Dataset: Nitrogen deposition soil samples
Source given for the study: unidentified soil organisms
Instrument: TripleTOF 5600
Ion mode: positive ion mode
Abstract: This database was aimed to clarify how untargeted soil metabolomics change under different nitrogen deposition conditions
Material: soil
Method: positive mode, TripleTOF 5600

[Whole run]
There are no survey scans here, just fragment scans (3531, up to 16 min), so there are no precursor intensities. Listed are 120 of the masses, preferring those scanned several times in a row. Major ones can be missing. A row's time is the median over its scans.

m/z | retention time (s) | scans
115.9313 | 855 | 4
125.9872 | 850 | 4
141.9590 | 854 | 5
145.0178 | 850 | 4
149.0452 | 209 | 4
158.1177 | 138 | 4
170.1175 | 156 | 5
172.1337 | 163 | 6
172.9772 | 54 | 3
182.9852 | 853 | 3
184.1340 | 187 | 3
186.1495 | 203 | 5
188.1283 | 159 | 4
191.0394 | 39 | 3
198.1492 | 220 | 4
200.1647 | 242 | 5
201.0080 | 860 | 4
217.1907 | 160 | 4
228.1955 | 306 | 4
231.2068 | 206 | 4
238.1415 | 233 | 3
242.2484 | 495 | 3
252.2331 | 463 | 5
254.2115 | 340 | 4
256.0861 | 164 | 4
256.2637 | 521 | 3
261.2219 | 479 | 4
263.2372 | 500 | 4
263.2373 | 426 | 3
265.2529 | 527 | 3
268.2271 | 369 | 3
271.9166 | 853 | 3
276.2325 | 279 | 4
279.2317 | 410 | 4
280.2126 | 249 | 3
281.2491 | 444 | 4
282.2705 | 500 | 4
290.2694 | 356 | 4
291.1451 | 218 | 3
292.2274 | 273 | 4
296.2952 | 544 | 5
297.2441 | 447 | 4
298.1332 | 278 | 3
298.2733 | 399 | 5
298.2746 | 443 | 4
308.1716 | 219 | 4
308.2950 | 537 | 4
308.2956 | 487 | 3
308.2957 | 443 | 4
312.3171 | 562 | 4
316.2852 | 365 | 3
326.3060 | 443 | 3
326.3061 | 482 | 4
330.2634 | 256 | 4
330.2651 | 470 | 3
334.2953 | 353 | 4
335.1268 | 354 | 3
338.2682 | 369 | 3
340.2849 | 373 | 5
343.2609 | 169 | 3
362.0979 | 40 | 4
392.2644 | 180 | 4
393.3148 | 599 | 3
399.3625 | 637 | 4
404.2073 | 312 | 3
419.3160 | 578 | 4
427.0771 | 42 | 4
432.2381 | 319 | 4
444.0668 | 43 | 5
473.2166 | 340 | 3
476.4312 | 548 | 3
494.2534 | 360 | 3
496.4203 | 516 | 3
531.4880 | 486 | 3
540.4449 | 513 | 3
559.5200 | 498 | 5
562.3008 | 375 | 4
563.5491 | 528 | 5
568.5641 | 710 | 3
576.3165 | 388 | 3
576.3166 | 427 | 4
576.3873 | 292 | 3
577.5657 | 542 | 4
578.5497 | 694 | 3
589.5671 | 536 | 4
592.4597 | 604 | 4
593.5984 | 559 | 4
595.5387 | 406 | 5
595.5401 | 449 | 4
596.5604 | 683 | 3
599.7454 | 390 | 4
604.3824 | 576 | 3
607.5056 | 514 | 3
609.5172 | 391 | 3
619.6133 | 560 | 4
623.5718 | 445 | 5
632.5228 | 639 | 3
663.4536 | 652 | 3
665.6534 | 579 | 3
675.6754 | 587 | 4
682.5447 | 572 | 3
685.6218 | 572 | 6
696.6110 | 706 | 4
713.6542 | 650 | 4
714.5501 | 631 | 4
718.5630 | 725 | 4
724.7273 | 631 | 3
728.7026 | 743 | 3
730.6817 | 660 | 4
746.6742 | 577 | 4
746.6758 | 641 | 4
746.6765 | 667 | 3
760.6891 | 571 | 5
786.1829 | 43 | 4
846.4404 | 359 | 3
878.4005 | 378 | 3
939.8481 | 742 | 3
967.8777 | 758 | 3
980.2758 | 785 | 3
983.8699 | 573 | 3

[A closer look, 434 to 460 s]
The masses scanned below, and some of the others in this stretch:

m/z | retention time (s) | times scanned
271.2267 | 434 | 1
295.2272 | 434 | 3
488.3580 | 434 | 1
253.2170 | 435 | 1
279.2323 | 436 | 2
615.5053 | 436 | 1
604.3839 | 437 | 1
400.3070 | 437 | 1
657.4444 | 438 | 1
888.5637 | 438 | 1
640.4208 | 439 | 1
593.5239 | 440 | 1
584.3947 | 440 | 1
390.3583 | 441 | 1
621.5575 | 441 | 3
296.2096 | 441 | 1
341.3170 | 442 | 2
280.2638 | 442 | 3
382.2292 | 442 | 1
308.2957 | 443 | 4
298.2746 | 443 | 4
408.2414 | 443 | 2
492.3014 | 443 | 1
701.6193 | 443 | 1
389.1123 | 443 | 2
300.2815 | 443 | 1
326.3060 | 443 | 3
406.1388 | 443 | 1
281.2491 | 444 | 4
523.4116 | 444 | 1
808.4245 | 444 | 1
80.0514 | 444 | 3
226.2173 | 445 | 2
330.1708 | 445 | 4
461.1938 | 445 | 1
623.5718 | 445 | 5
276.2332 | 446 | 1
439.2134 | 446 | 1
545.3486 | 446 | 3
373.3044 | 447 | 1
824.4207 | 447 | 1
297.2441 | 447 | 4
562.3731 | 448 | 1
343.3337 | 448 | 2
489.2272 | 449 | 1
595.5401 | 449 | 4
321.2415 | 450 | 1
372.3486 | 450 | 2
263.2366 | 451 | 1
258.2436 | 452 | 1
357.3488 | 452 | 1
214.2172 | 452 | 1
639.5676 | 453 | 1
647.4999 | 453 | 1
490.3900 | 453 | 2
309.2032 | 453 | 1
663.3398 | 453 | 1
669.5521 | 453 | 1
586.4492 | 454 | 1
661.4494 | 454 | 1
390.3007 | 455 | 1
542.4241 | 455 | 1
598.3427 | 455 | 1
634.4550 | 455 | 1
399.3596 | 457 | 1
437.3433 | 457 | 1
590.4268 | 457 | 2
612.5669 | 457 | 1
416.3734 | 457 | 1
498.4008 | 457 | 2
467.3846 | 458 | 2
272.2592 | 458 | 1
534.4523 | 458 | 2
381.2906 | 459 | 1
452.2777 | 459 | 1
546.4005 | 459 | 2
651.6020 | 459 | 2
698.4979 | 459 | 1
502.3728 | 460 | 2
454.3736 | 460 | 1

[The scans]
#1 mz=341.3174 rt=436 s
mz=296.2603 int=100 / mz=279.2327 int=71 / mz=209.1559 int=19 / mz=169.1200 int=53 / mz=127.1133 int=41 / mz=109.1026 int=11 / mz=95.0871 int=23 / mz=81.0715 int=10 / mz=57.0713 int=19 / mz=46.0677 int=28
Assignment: Tentative composition C20H41N2O2+. This scan alone may not settle the call.

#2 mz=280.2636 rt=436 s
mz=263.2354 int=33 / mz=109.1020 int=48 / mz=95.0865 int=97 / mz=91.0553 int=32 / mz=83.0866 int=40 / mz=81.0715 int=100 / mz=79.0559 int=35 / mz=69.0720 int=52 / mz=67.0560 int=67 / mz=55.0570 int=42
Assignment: The ion is C18H34NO+. Likely class: Fatty Acyls.
Annotated peaks: 83.0866 C6H11+; 91.0553 C7H7+; 95.0865 C7H11+; 109.1020 C8H13+

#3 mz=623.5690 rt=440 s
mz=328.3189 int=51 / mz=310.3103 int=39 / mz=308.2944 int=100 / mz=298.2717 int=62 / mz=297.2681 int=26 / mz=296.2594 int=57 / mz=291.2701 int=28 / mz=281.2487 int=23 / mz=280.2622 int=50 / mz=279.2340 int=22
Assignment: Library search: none. No confident formula.

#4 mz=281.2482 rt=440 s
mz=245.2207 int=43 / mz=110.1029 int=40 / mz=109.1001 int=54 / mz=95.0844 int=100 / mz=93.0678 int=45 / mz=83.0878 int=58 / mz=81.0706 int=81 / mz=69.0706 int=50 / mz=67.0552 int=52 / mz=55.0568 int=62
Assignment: The ion is C18H33O2+. This scan alone may not settle the call. Much of the strong signal is not assigned to this ion.

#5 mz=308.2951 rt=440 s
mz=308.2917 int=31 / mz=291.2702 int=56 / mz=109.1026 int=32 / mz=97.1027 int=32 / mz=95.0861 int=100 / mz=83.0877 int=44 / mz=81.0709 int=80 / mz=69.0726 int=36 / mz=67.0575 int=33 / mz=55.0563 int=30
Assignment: Tentatively the lipid FA 20:2 amide (C20H37NO, [M+H]+). This scan alone may not settle the call.
Annotated peaks: 81.0709 C6H9+; 95.0861 C7H11+; 109.1026 C8H13+; 291.2702 C20H35O+ loss of NH3

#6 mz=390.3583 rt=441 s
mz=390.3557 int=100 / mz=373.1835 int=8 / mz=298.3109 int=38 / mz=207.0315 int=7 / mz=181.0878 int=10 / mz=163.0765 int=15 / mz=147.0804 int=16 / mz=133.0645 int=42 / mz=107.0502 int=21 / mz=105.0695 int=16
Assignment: Tentative composition C22H48NO4+.

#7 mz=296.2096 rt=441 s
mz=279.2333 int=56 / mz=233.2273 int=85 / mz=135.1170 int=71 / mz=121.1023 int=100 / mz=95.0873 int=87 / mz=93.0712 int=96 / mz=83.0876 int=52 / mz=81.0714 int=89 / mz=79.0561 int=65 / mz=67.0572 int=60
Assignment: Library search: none. No confident formula. Small ions: 135.1170 C10H15+, 121.1023 C9H13+, 93.0712 C7H9+.

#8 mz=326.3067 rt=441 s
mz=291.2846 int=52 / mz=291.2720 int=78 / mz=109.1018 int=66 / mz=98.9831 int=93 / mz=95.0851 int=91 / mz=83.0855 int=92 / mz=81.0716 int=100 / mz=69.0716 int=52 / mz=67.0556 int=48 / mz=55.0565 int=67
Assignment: The ion is C20H40NO2+. This scan alone may not settle the call. Much of the strong signal is not assigned to this ion.

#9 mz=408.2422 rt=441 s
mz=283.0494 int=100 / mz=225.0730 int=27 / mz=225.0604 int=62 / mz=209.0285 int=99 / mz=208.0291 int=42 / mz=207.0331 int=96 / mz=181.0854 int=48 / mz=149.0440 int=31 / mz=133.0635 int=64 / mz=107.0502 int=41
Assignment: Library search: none. No confident formula. Small ions: 107.0502 C7H7O+.

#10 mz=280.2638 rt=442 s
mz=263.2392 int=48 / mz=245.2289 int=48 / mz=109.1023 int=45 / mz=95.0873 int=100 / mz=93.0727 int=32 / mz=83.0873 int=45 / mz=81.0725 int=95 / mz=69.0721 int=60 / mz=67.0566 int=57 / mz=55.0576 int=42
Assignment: The ion is C18H34NO+. This scan alone may not settle the call. Much of the strong signal is not assigned to this ion.

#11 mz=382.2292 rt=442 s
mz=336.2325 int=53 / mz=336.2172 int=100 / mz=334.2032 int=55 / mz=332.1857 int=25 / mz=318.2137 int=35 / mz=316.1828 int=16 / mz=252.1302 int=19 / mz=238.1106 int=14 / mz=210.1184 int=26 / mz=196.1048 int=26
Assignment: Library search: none. No confident formula. Neutral losses: CH2O2 + H2O to 318.2137.

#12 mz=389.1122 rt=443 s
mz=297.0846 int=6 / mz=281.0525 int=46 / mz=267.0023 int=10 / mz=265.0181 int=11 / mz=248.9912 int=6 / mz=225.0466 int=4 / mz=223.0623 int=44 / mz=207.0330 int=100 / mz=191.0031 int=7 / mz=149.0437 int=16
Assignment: Reads as siloxane background ion.

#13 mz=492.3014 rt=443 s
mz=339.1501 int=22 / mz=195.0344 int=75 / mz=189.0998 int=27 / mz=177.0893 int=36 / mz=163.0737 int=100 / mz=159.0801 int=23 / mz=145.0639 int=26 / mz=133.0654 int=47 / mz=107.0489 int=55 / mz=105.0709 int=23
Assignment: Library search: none. No confident formula. Small ions: 105.0709 C8H9+.

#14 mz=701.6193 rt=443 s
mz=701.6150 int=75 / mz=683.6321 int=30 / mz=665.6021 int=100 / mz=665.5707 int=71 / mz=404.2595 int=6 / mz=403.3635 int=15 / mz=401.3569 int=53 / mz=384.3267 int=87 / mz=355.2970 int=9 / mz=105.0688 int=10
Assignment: [M+H]+ of C44H80N2O4; a weak lead is CCCCCCC(O)CCCCCCCCCCC(=O)NCc1cccc(CNC(=O)CCCCCCCCCCC(O)CCCCCC)c1 or something close to it. Likely class: Fatty Acyls.
Annotated peaks: 355.2970 C20H39N2O3+; 384.3267 C26H42NO+; 665.5707 C44H75NO3+•; 665.6021 C44H77N2O2+ loss of 2 H2O; 701.6150 precursor

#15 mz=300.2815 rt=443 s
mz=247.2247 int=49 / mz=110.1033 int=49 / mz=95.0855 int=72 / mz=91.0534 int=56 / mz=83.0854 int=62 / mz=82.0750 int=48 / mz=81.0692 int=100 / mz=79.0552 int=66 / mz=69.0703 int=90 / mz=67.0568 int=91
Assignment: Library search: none. No confident formula. Small ions: 95.0855 C7H11+, 83.0854 C6H11+, 79.0552 C6H7+, 69.0703 C5H9+.

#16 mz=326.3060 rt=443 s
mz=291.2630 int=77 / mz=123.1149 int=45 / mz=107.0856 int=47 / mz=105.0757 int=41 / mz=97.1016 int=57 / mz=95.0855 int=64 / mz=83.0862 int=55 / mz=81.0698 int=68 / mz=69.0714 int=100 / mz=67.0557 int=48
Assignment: The ion is C20H40NO2+.
Annotated peaks: 67.0557 C5H7+; 81.0698 C6H9+; 83.0862 C6H11+; 95.0855 C7H11+; 97.1016 C7H13+; 107.0856 C8H11+

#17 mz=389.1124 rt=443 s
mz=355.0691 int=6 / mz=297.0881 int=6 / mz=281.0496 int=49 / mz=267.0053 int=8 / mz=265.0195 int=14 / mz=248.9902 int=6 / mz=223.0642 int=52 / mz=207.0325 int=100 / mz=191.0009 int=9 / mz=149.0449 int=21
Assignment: Reads as siloxane background ion.

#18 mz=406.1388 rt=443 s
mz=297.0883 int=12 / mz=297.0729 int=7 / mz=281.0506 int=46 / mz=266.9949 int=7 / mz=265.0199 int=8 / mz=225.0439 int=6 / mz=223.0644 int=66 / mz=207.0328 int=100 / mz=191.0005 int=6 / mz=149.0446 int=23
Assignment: Reads as siloxane background ion.

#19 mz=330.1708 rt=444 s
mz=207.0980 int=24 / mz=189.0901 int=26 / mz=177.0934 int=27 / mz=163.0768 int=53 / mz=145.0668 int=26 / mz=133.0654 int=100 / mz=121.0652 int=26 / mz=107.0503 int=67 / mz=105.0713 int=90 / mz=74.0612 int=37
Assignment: The ion is C19H24NO4+. Likely class: Benzene and substituted derivatives.
Annotated peaks: 105.0713 C8H9+; 107.0503 C7H7O+; 121.0652 C8H9O+; 133.0654 C9H9O+; 163.0768 C10H11O2+; 189.0901 C12H13O2+

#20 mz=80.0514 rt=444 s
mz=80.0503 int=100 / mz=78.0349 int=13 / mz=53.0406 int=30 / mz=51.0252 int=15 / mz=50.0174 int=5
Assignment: The ion is C5H6N+.

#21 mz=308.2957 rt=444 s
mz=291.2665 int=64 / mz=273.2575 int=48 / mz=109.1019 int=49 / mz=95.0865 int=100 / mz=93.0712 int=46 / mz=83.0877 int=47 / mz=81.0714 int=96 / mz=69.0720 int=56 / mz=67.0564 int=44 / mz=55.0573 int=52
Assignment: C20H38NO+; most likely C20H37NO as [M+H]+. No structure assigned.
Annotated peaks: 93.0712 C7H9+; 95.0865 C7H11+; 109.1019 C8H13+; 273.2575 C20H33+ loss of H2O + NH3

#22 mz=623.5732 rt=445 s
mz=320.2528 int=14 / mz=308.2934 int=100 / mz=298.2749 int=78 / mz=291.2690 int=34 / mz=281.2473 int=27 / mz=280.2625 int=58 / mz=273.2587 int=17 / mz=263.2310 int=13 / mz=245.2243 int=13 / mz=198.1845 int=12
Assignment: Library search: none. Ranked ion formulas (unconfirmed): C38H75N2O4+, score 0.72. Under C38H75N2O4+: assigned product ions: 308.2934 C20H38NO+, 298.2749 C18H36NO2+, 291.2690 C20H35O+, 281.2473 C18H33O2+, 280.2625 C18H34NO+, 273.2587 C20H33+, 245.2243 C13H29N2O2+, 198.1845 C12H24NO+.

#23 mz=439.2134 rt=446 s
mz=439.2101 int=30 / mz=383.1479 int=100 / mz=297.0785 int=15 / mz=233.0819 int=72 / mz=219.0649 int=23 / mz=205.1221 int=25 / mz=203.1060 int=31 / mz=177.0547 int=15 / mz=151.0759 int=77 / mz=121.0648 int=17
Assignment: C26H31O6+; most likely C26H30O6 as [M+H]+. No structure assigned.
Annotated peaks: 121.0648 C8H9O+; 151.0759 C9H11O2+; 177.0547 C10H9O3+; 203.1060 C13H15O2+; 205.1221 C13H17O2+; 219.0649 C12H11O4+; 233.0819 C13H13O4+; 297.0785 C17H13O5+; 383.1479 C22H23O6+ loss of C4H8; 439.2101 precursor

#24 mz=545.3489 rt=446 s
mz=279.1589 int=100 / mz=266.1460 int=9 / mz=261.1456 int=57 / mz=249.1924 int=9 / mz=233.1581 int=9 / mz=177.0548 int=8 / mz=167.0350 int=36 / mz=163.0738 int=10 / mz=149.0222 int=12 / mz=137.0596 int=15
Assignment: Tentative composition C32H49O7+. Another ion of the same compound would help confirm this.
Annotated peaks: 137.0596 C8H9O2+; 167.0350 C8H7O4+; 177.0548 C10H9O3+; 279.1589 C16H23O4+

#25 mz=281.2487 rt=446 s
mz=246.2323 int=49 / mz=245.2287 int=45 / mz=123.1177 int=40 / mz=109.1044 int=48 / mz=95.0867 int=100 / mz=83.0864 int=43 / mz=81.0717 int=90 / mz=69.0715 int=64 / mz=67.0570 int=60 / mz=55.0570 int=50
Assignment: The ion is C18H33O2+. This scan alone may not settle the call. Much of the strong signal is not assigned to this ion.

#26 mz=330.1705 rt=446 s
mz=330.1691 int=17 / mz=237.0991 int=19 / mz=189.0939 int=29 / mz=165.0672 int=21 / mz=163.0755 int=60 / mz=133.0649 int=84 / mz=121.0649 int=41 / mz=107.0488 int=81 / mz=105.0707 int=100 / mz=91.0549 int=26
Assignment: [M+NH4]+ of C19H20O4; a weak lead is c1cc(OCC2CO2)ccc1Cc1ccc(OCC2CO2)cc1 or something close to it. Likely class: Benzene and substituted derivatives.
Annotated peaks: 91.0549 C7H7+; 105.0707 C8H9+; 107.0488 C7H7O+; 121.0649 C8H9O+; 133.0649 C9H9O+; 163.0755 C10H11O2+; 237.0991 C12H15NO4+•; 330.1691 precursor
Structure candidates for C19H20O4 [M+NH4]+, most likely first: c1cc(OCC2CO2)ccc1Cc1ccc(OCC2CO2)cc1, p=30%; c1ccc(OCC2CO2)c(Cc2ccccc2OCC2CO2)c1, p=12%; c1ccc(OCC2CO2)c(Cc2ccc(OCC3CO3)cc2)c1, p=7%; none of these, p=51%

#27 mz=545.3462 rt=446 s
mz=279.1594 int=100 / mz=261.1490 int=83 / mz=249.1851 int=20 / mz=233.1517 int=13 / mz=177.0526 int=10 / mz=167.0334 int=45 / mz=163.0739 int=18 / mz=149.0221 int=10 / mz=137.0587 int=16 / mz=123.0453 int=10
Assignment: C32H49O7+; most likely C32H48O7 as [M+H]+. No structure assigned. Likely class: Benzene and substituted derivatives.
Annotated peaks: 123.0453 C7H7O2+; 167.0334 C8H7O4+; 249.1851 C16H25O2+; 261.1490 C16H21O3+; 279.1594 C16H23O4+

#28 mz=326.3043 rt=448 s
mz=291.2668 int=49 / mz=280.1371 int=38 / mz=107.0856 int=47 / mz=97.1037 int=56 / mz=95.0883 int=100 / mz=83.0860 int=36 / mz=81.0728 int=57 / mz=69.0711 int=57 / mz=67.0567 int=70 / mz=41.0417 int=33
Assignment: The ion is C20H40NO2+. This scan alone may not settle the call. Much of the strong signal is not assigned to this ion.

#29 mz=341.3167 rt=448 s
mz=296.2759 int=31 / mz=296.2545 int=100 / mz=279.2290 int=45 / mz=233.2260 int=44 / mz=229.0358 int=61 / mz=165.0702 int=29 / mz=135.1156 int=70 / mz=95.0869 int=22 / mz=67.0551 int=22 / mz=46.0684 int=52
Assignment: C20H41N2O2+; most likely C20H40N2O2 as [M+H]+. No structure assigned. Much of the strong signal is not assigned to this ion.

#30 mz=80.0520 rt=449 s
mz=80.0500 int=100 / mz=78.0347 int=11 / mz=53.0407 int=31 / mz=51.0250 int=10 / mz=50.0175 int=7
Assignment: The ion is C5H6N+.

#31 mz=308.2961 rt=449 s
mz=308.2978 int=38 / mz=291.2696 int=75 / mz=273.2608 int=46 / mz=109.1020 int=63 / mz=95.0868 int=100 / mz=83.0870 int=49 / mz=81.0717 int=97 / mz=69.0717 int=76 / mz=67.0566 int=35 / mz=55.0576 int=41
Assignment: C20H38NO+; most likely C20H37NO as [M+H]+. No structure assigned.
Annotated peaks: 83.0870 C6H11+; 95.0868 C7H11+; 109.1020 C8H13+; 291.2696 C20H35O+ loss of NH3; 308.2978 precursor

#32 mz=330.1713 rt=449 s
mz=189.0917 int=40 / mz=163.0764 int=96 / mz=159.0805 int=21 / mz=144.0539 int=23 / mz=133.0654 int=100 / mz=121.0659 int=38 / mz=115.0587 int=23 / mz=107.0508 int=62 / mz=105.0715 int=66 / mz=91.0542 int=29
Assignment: [M+NH4]+ of C19H20O4; a weak lead is c1cc(OCC2CO2)ccc1Cc1ccc(OCC2CO2)cc1 or something close to it. Likely class: Benzene and substituted derivatives.
Annotated peaks: 91.0542 C7H7+; 121.0659 C8H9O+; 133.0654 C9H9O+; 159.0805 C11H11O+; 163.0764 C10H11O2+; 189.0917 C12H13O2+
Structure candidates for C19H20O4 [M+NH4]+, most likely first: c1cc(OCC2CO2)ccc1Cc1ccc(OCC2CO2)cc1, p=30%; c1ccc(OCC2CO2)c(Cc2ccccc2OCC2CO2)c1, p=12%; c1ccc(OCC2CO2)c(Cc2ccc(OCC3CO3)cc2)c1, p=7%; none of these, p=51%

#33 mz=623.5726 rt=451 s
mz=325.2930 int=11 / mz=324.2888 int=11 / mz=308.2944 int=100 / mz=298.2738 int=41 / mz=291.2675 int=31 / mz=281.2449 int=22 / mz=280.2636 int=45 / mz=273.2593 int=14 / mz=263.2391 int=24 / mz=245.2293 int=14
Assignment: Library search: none. No confident formula.

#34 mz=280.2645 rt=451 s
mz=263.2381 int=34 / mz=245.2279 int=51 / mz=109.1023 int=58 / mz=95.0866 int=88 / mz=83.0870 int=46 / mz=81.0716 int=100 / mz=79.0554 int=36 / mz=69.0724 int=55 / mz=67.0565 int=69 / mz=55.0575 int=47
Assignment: The ion is C18H34NO+. Likely class: Fatty Acyls.
Annotated peaks: 79.0554 C6H7+; 83.0870 C6H11+; 95.0866 C7H11+; 109.1023 C8H13+; 245.2279 C18H29+ loss of H2O + NH3; 263.2381 C18H31O+ loss of NH3

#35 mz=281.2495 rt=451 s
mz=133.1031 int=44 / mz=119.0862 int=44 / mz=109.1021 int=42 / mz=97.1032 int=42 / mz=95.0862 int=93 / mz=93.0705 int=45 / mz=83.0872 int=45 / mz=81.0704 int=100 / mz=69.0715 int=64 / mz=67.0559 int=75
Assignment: The ion is C18H33O2+. This scan alone may not settle the call. Much of the strong signal is not assigned to this ion.

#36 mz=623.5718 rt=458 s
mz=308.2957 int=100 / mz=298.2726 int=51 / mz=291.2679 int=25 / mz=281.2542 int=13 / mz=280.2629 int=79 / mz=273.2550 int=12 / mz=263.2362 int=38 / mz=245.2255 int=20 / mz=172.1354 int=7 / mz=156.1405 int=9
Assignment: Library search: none. Ranked ion formulas (unconfirmed): C38H75N2O4+, score 0.72. Under C38H75N2O4+: fragments: 308.2957 C20H38NO+, 298.2726 C18H36NO2+, 291.2679 C20H35O+, 280.2629 C18H34NO+, 273.2550 C15H33N2O2+, 263.2362 C18H31O+, 245.2255 C18H29+.

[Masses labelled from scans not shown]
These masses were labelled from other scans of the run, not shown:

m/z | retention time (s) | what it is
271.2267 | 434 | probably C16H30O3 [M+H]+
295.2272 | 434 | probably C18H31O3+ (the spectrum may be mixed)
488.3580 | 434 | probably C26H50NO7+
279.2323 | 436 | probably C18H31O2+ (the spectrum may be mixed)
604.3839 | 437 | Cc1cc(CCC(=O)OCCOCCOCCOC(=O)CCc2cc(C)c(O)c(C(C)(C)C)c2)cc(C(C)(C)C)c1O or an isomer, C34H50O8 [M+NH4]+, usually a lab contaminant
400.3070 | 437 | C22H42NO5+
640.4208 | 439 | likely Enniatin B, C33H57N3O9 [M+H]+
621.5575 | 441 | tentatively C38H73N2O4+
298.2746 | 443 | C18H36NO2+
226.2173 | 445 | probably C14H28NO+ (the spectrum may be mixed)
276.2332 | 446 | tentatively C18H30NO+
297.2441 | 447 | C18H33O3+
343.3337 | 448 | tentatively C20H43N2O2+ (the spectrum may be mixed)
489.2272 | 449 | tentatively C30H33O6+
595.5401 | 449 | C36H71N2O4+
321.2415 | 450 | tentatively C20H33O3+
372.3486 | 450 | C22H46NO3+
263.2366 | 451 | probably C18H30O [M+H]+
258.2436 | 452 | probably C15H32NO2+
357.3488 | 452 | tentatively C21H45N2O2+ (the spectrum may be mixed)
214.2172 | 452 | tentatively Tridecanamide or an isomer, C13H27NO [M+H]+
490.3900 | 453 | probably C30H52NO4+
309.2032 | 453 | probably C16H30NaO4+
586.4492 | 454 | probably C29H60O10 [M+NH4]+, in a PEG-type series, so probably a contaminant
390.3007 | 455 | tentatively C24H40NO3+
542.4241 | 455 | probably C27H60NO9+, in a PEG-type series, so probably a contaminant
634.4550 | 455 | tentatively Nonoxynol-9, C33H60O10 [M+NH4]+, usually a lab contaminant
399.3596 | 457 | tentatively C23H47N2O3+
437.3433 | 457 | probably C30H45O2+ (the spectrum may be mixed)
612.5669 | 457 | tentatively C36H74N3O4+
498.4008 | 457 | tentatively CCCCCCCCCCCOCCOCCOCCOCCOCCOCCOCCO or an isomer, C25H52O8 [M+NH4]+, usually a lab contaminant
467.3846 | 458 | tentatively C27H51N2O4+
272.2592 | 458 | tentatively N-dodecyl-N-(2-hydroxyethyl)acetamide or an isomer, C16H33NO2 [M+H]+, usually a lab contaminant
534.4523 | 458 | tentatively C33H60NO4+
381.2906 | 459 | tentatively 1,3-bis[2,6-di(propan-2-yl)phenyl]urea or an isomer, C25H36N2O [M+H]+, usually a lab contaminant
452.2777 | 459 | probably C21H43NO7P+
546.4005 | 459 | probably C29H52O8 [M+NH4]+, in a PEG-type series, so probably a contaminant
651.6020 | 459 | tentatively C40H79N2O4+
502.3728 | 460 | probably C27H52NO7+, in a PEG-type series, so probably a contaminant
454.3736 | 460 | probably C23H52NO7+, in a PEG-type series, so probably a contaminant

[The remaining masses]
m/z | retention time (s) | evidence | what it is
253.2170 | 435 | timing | probably [M+H-H2O]+ of the molecule that gives 271.2267 (C16H30O3)
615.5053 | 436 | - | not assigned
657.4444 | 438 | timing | probably [M+NH4]+ of the molecule that gives 640.4208 (likely Enniatin B)
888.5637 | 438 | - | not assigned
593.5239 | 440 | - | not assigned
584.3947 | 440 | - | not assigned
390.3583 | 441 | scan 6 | tentatively C22H48NO4+
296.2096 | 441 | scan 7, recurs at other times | not assigned (perhaps background, or a peak's tail)
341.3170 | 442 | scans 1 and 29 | probably C20H40N2O2 [M+H]+ (the spectrum may be mixed)
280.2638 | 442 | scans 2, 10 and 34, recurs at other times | C18H34NO+ (perhaps background, or a peak's tail)
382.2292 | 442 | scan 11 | not assigned
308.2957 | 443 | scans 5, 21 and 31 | tentatively FA 20:2 amide, C20H37NO [M+H]+
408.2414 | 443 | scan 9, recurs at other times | not assigned (perhaps background, or a peak's tail)
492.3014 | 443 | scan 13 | not assigned
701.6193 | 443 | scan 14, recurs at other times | tentatively CCCCCCC(O)CCCCCCCCCCC(=O)NCc1cccc(CNC(=O)CCCCCCCCCCC(O)CCCCCC)c1 or an isomer, C44H80N2O4 [M+H]+, usually a lab contaminant (perhaps background, or a peak's tail)
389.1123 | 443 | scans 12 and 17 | probably a siloxane background ion
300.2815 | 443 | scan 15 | not assigned
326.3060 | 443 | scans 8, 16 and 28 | probably C20H40NO2+ (the spectrum may be mixed)
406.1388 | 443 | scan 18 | probably a siloxane background ion
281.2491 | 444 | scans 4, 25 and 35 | probably C18H33O2+ (the spectrum may be mixed)
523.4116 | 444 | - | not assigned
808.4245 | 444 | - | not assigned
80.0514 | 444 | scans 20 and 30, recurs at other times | probably C5H6N+ (perhaps background, or a peak's tail)
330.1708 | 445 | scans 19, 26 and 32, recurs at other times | tentatively c1cc(OCC2CO2)ccc1Cc1ccc(OCC2CO2)cc1 or an isomer, C19H20O4 [M+NH4]+, usually a lab contaminant (perhaps background, or a peak's tail)
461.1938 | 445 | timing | probably [M+Na]+ of the molecule that gives 439.2134 (C26H30O6)
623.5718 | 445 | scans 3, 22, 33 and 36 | not assigned
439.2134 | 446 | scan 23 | probably C26H30O6 [M+H]+
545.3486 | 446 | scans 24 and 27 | probably C32H48O7 [M+H]+
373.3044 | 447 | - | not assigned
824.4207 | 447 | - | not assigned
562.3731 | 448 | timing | probably [M+NH4]+ of the molecule that gives 545.3486 (C32H48O7)
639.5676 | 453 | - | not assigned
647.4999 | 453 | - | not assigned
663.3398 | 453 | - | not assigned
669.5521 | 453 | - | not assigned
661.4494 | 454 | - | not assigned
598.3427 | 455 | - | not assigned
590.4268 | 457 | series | likely an ethoxylated polymer, one of a series 44.026 Da apart in neutral mass
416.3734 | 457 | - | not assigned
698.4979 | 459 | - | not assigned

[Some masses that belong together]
- At 434 s, 2 masses probably come from one molecule, C16H30O3: 271.2267 [M+H]+ and 253.2170 [M+H-H2O]+.
- At 439 s, 2 masses probably come from one molecule, likely Enniatin B (C33H57N3O9): 640.4208 [M+H]+ and 657.4444 [M+NH4]+.
- At 446 s, 2 masses probably come from one molecule, C26H30O6: 439.2134 [M+H]+ and 461.1938 [M+Na]+.
- At 446 s, 2 masses probably come from one molecule, C32H48O7: 545.3486 [M+H]+ and 562.3731 [M+NH4]+.